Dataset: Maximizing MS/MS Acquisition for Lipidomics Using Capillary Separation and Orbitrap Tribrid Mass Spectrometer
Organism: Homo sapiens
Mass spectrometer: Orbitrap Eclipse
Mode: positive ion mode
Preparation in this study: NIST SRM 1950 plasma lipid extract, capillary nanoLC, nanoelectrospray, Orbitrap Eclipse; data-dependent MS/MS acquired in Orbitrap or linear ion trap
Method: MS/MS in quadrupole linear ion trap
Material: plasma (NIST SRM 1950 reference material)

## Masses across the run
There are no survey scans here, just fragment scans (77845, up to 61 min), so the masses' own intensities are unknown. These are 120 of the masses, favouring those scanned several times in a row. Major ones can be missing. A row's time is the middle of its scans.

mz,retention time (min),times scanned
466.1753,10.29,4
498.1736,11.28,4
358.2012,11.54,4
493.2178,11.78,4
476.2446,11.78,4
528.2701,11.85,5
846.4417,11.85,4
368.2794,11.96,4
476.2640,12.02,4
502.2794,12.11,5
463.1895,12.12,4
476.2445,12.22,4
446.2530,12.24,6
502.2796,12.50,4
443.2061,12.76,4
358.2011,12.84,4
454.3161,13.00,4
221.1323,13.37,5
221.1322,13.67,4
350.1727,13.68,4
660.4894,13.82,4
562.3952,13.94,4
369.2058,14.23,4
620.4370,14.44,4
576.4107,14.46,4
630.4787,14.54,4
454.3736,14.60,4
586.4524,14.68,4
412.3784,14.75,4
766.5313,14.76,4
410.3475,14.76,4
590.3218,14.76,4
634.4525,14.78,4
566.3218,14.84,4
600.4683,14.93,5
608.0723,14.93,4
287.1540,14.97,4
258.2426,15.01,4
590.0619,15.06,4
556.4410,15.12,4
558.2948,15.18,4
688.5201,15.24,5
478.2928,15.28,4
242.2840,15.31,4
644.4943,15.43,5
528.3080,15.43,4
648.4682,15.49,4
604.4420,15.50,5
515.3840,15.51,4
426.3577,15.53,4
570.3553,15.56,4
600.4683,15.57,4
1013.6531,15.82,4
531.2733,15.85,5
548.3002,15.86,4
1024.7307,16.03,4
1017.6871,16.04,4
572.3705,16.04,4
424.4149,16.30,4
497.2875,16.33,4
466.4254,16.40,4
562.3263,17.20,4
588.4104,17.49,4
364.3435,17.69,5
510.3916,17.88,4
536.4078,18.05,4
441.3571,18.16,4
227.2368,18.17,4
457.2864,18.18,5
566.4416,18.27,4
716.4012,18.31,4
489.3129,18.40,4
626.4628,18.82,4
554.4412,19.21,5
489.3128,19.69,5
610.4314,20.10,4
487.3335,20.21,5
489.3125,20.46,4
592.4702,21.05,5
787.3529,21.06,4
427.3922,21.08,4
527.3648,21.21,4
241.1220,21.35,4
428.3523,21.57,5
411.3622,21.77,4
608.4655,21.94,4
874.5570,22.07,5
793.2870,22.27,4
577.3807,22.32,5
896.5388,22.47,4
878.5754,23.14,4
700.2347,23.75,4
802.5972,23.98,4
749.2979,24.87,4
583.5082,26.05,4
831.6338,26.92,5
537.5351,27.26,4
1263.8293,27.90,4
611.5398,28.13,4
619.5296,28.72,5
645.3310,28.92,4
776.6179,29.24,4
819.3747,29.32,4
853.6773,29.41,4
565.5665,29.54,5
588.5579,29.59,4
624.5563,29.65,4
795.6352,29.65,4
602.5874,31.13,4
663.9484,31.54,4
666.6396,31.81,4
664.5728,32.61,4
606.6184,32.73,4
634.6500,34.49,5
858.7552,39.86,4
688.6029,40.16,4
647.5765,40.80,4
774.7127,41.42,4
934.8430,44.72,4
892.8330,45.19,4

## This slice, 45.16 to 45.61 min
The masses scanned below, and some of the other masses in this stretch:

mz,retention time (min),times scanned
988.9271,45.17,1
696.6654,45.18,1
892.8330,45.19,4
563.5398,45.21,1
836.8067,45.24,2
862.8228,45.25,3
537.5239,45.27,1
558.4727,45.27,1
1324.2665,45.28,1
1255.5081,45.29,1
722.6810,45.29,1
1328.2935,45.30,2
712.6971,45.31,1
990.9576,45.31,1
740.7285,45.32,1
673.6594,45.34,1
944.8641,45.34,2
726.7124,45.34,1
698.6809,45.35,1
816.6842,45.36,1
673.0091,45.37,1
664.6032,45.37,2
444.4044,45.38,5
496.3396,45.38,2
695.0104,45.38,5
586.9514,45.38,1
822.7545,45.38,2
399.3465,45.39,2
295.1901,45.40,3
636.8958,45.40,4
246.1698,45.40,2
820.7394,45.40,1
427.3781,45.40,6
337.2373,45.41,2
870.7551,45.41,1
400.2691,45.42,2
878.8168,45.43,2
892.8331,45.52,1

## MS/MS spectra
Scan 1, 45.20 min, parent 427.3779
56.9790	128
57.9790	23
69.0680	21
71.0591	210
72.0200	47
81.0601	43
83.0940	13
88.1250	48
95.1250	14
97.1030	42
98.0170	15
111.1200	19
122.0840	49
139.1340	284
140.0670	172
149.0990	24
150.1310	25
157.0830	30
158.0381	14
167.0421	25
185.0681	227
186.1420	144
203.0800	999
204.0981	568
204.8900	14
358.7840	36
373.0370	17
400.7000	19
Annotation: The ion is C26H51O4+. A better scan would help confirm this. Some main peaks are unassigned, so the spectrum may be mixed.

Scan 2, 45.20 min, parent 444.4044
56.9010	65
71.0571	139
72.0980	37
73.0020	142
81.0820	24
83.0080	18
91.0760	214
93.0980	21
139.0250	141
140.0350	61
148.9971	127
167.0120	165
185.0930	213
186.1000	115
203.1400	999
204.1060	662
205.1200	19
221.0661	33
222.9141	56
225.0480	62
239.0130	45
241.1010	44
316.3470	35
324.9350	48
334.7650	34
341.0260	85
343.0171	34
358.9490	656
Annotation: Tentative composition C26H54NO4+. A better scan would help confirm this. Some main peaks are unassigned, so the spectrum may be mixed.

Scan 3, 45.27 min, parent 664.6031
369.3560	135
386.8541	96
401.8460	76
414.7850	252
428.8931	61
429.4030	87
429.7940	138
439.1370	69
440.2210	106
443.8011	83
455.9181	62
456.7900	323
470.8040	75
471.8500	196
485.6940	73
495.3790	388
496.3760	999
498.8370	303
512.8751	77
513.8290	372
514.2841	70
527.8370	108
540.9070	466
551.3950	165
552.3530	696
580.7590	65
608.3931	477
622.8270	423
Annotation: Tentative composition C45H78NO2+. Some main peaks are unassigned, so the spectrum may be mixed.

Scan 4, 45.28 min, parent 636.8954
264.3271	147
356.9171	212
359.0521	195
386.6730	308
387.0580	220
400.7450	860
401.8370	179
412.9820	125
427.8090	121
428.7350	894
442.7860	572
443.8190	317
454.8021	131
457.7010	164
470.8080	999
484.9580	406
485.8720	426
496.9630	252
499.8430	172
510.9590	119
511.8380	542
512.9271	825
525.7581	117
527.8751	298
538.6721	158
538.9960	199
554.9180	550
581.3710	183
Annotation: Reads as inorganic or metal-containing ion. (p = 0.65)

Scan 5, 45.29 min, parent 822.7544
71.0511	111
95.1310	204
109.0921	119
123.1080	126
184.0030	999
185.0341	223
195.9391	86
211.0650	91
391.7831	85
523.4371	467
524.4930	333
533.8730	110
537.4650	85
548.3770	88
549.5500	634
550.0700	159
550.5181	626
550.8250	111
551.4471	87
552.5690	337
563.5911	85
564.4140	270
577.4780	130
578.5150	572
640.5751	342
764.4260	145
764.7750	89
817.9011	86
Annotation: Tentative composition C51H100NO6+.

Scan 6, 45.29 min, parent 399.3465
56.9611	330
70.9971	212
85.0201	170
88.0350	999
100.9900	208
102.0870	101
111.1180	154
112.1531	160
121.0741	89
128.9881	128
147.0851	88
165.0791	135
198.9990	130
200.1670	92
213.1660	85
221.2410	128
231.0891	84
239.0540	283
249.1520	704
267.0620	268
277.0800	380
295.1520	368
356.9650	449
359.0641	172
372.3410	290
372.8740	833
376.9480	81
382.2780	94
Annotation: Not annotated.

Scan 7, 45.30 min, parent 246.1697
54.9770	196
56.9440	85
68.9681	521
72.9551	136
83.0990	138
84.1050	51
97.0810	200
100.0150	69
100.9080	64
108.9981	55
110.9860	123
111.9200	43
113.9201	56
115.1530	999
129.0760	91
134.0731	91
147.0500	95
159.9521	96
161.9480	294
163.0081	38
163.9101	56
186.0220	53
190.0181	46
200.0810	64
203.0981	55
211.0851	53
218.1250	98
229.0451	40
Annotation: Tentative composition C12H24NO4+. A better scan would help confirm this. Some main peaks are unassigned, so the spectrum may be mixed.

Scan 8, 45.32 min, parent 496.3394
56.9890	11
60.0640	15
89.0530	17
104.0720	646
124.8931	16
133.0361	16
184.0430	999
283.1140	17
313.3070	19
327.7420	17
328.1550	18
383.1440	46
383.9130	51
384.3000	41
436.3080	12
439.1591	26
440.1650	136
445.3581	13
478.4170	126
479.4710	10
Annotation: Tentative composition C24H51NO7P+. (p = 0.89)

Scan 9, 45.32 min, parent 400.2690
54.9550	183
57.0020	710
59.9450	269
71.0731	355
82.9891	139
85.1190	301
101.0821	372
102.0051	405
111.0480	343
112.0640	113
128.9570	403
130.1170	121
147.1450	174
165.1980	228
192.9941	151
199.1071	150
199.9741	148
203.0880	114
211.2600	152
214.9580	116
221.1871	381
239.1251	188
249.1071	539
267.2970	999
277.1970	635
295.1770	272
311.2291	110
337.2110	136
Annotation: Tentative composition C21H38NO6+. A better scan would help confirm this. Some main peaks are unassigned, so the spectrum may be mixed.

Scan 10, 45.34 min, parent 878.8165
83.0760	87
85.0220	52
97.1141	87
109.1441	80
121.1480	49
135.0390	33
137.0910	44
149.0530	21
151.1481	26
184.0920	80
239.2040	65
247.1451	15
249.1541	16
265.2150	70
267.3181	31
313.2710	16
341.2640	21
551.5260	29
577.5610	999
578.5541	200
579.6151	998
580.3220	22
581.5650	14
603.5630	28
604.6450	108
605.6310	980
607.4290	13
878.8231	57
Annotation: Tentative composition C55H108NO6+.

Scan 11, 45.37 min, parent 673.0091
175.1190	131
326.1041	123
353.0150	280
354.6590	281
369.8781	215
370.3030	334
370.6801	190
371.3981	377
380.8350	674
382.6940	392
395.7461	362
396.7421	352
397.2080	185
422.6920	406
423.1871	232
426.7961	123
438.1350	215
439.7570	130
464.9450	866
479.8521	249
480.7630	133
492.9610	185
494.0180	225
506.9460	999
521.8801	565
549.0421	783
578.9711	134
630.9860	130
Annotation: Reads as inorganic or metal-containing ion. (p = 0.65)

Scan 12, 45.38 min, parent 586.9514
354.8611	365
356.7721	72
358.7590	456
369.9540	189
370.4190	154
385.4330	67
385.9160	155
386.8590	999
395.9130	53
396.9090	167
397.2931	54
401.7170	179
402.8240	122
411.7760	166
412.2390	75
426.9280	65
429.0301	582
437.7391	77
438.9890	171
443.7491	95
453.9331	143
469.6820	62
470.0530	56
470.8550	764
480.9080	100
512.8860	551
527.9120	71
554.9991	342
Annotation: Reads as inorganic or metal-containing ion. (p = 0.65)

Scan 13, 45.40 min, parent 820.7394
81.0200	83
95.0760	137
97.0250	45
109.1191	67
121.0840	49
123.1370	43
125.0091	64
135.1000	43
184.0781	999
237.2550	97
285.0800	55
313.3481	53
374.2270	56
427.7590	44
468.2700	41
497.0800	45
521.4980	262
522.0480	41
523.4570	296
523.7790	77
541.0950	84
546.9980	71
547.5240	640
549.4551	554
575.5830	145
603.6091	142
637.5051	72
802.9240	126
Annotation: Tentative composition C51H98NO6+. A better scan would help confirm this. Some main peaks are unassigned, so the spectrum may be mixed.

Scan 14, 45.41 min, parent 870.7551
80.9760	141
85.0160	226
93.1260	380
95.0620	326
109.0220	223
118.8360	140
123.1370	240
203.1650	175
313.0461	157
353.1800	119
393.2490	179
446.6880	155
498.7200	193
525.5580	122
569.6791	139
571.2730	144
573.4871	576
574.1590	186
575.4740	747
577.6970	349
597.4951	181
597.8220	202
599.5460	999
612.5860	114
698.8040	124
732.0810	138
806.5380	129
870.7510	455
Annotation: Fragments: 573.4871 C37H65O4+, 525.5580 C35H73O2+. The ion is C55H100NO6+.

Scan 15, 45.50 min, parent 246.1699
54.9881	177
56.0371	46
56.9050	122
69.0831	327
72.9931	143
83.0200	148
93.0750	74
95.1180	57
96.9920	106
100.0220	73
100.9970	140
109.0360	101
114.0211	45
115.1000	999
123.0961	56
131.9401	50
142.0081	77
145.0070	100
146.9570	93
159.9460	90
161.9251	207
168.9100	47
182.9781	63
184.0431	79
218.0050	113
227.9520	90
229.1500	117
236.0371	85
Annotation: Tentative composition C12H24NO4+.

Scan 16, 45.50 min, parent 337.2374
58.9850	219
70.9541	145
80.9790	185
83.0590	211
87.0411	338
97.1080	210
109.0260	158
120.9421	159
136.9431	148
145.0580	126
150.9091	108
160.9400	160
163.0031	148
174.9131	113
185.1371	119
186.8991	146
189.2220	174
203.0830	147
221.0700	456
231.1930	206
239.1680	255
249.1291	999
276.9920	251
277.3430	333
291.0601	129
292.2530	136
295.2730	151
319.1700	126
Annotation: Tentative composition C20H33O4+. Some main peaks are unassigned, so the spectrum may be mixed.

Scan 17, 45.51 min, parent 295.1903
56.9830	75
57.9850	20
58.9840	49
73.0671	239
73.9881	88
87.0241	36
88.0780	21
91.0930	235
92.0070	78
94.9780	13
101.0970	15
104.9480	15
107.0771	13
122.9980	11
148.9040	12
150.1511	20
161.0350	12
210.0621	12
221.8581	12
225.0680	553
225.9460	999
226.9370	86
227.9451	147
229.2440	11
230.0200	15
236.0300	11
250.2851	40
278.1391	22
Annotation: Reads as siloxane background ion. A better scan would help confirm this. (p = 0.93)

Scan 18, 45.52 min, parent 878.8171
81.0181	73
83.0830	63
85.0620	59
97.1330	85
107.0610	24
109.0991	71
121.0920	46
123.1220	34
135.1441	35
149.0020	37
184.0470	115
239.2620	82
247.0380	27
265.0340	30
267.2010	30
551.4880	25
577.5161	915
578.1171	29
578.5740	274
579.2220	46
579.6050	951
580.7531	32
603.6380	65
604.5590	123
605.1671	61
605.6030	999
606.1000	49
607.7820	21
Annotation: The ion is C55H108NO6+. (p = 0.91) Likely class: Glycerolipids.

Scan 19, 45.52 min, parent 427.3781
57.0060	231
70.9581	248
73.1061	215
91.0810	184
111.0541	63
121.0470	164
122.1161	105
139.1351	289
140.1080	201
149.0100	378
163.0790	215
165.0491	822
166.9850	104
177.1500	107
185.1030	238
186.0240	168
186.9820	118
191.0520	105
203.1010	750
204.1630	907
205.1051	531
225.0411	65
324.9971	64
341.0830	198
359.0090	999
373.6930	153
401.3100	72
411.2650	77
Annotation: The ion is C26H51O4+. A better scan would help confirm this. Some main peaks are unassigned, so the spectrum may be mixed.

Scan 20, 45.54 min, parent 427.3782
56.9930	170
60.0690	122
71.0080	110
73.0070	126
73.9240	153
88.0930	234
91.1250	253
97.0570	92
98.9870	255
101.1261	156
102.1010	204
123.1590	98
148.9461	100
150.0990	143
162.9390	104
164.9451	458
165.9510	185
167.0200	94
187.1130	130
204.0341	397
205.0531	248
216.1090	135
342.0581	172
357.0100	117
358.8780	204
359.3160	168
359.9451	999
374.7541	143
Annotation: The ion is C26H51O4+. A better scan would help confirm this. Some main peaks are unassigned, so the spectrum may be mixed.

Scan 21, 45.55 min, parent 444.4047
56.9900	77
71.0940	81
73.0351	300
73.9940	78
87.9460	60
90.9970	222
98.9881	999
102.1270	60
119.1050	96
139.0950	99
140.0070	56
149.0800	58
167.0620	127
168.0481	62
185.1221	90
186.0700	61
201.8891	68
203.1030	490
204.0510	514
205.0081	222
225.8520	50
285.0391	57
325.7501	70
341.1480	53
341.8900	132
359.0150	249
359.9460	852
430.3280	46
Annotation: The ion is C26H54NO4+. A better scan would help confirm this. Some main peaks are unassigned, so the spectrum may be mixed.

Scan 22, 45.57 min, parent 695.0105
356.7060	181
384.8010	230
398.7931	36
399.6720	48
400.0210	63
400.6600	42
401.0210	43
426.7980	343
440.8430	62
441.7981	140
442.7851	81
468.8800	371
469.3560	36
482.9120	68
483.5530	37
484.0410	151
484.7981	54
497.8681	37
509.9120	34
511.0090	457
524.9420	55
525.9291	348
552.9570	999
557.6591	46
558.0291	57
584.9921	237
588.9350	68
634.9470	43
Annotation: Reads as inorganic or metal-containing ion. (p = 0.65)

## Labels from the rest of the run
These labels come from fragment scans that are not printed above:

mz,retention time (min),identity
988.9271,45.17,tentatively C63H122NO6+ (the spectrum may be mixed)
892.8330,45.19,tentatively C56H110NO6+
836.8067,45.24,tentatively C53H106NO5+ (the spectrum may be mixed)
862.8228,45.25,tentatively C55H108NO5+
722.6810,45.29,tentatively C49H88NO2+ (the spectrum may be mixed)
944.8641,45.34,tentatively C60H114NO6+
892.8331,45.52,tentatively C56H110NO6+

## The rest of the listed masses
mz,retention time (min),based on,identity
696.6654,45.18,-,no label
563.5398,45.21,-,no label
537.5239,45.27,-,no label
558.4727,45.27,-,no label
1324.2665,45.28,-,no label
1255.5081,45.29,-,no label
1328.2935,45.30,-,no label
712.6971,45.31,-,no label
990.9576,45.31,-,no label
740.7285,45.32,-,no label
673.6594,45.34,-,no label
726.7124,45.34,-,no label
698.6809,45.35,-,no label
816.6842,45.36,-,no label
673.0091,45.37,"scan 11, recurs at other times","probably an inorganic or metal-containing ion (perhaps background, or a peak's tail)"
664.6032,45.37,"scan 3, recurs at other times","tentatively C45H78NO2+ (the spectrum may be mixed) (perhaps background, or a peak's tail)"
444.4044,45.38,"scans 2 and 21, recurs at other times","tentatively C26H54NO4+ (the spectrum may be mixed) (perhaps background, or a peak's tail)"
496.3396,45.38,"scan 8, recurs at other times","tentatively C24H51NO7P+ (perhaps background, or a peak's tail)"
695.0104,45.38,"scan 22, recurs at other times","probably an inorganic or metal-containing ion (perhaps background, or a peak's tail)"
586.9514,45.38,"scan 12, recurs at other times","probably an inorganic or metal-containing ion (perhaps background, or a peak's tail)"
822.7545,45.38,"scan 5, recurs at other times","tentatively C51H100NO6+ (perhaps background, or a peak's tail)"
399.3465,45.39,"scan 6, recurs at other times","no label (perhaps background, or a peak's tail)"
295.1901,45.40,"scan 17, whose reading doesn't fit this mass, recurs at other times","no label (perhaps background, or a peak's tail)"
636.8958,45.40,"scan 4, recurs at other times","probably an inorganic or metal-containing ion (perhaps background, or a peak's tail)"
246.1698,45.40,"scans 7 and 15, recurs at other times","tentatively C12H24NO4+ (the spectrum may be mixed) (perhaps background, or a peak's tail)"
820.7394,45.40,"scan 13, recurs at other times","tentatively C51H98NO6+ (the spectrum may be mixed) (perhaps background, or a peak's tail)"
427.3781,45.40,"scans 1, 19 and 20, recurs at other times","probably C26H51O4+ (the spectrum may be mixed) (perhaps background, or a peak's tail)"
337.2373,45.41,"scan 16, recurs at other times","tentatively C20H33O4+ (the spectrum may be mixed) (perhaps background, or a peak's tail)"
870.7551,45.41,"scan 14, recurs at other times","probably C55H100NO6+ (perhaps background, or a peak's tail)"
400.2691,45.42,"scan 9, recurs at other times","tentatively C21H38NO6+ (the spectrum may be mixed) (perhaps background, or a peak's tail)"
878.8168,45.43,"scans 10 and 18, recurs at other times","tentatively C55H108NO6+ (perhaps background, or a peak's tail)"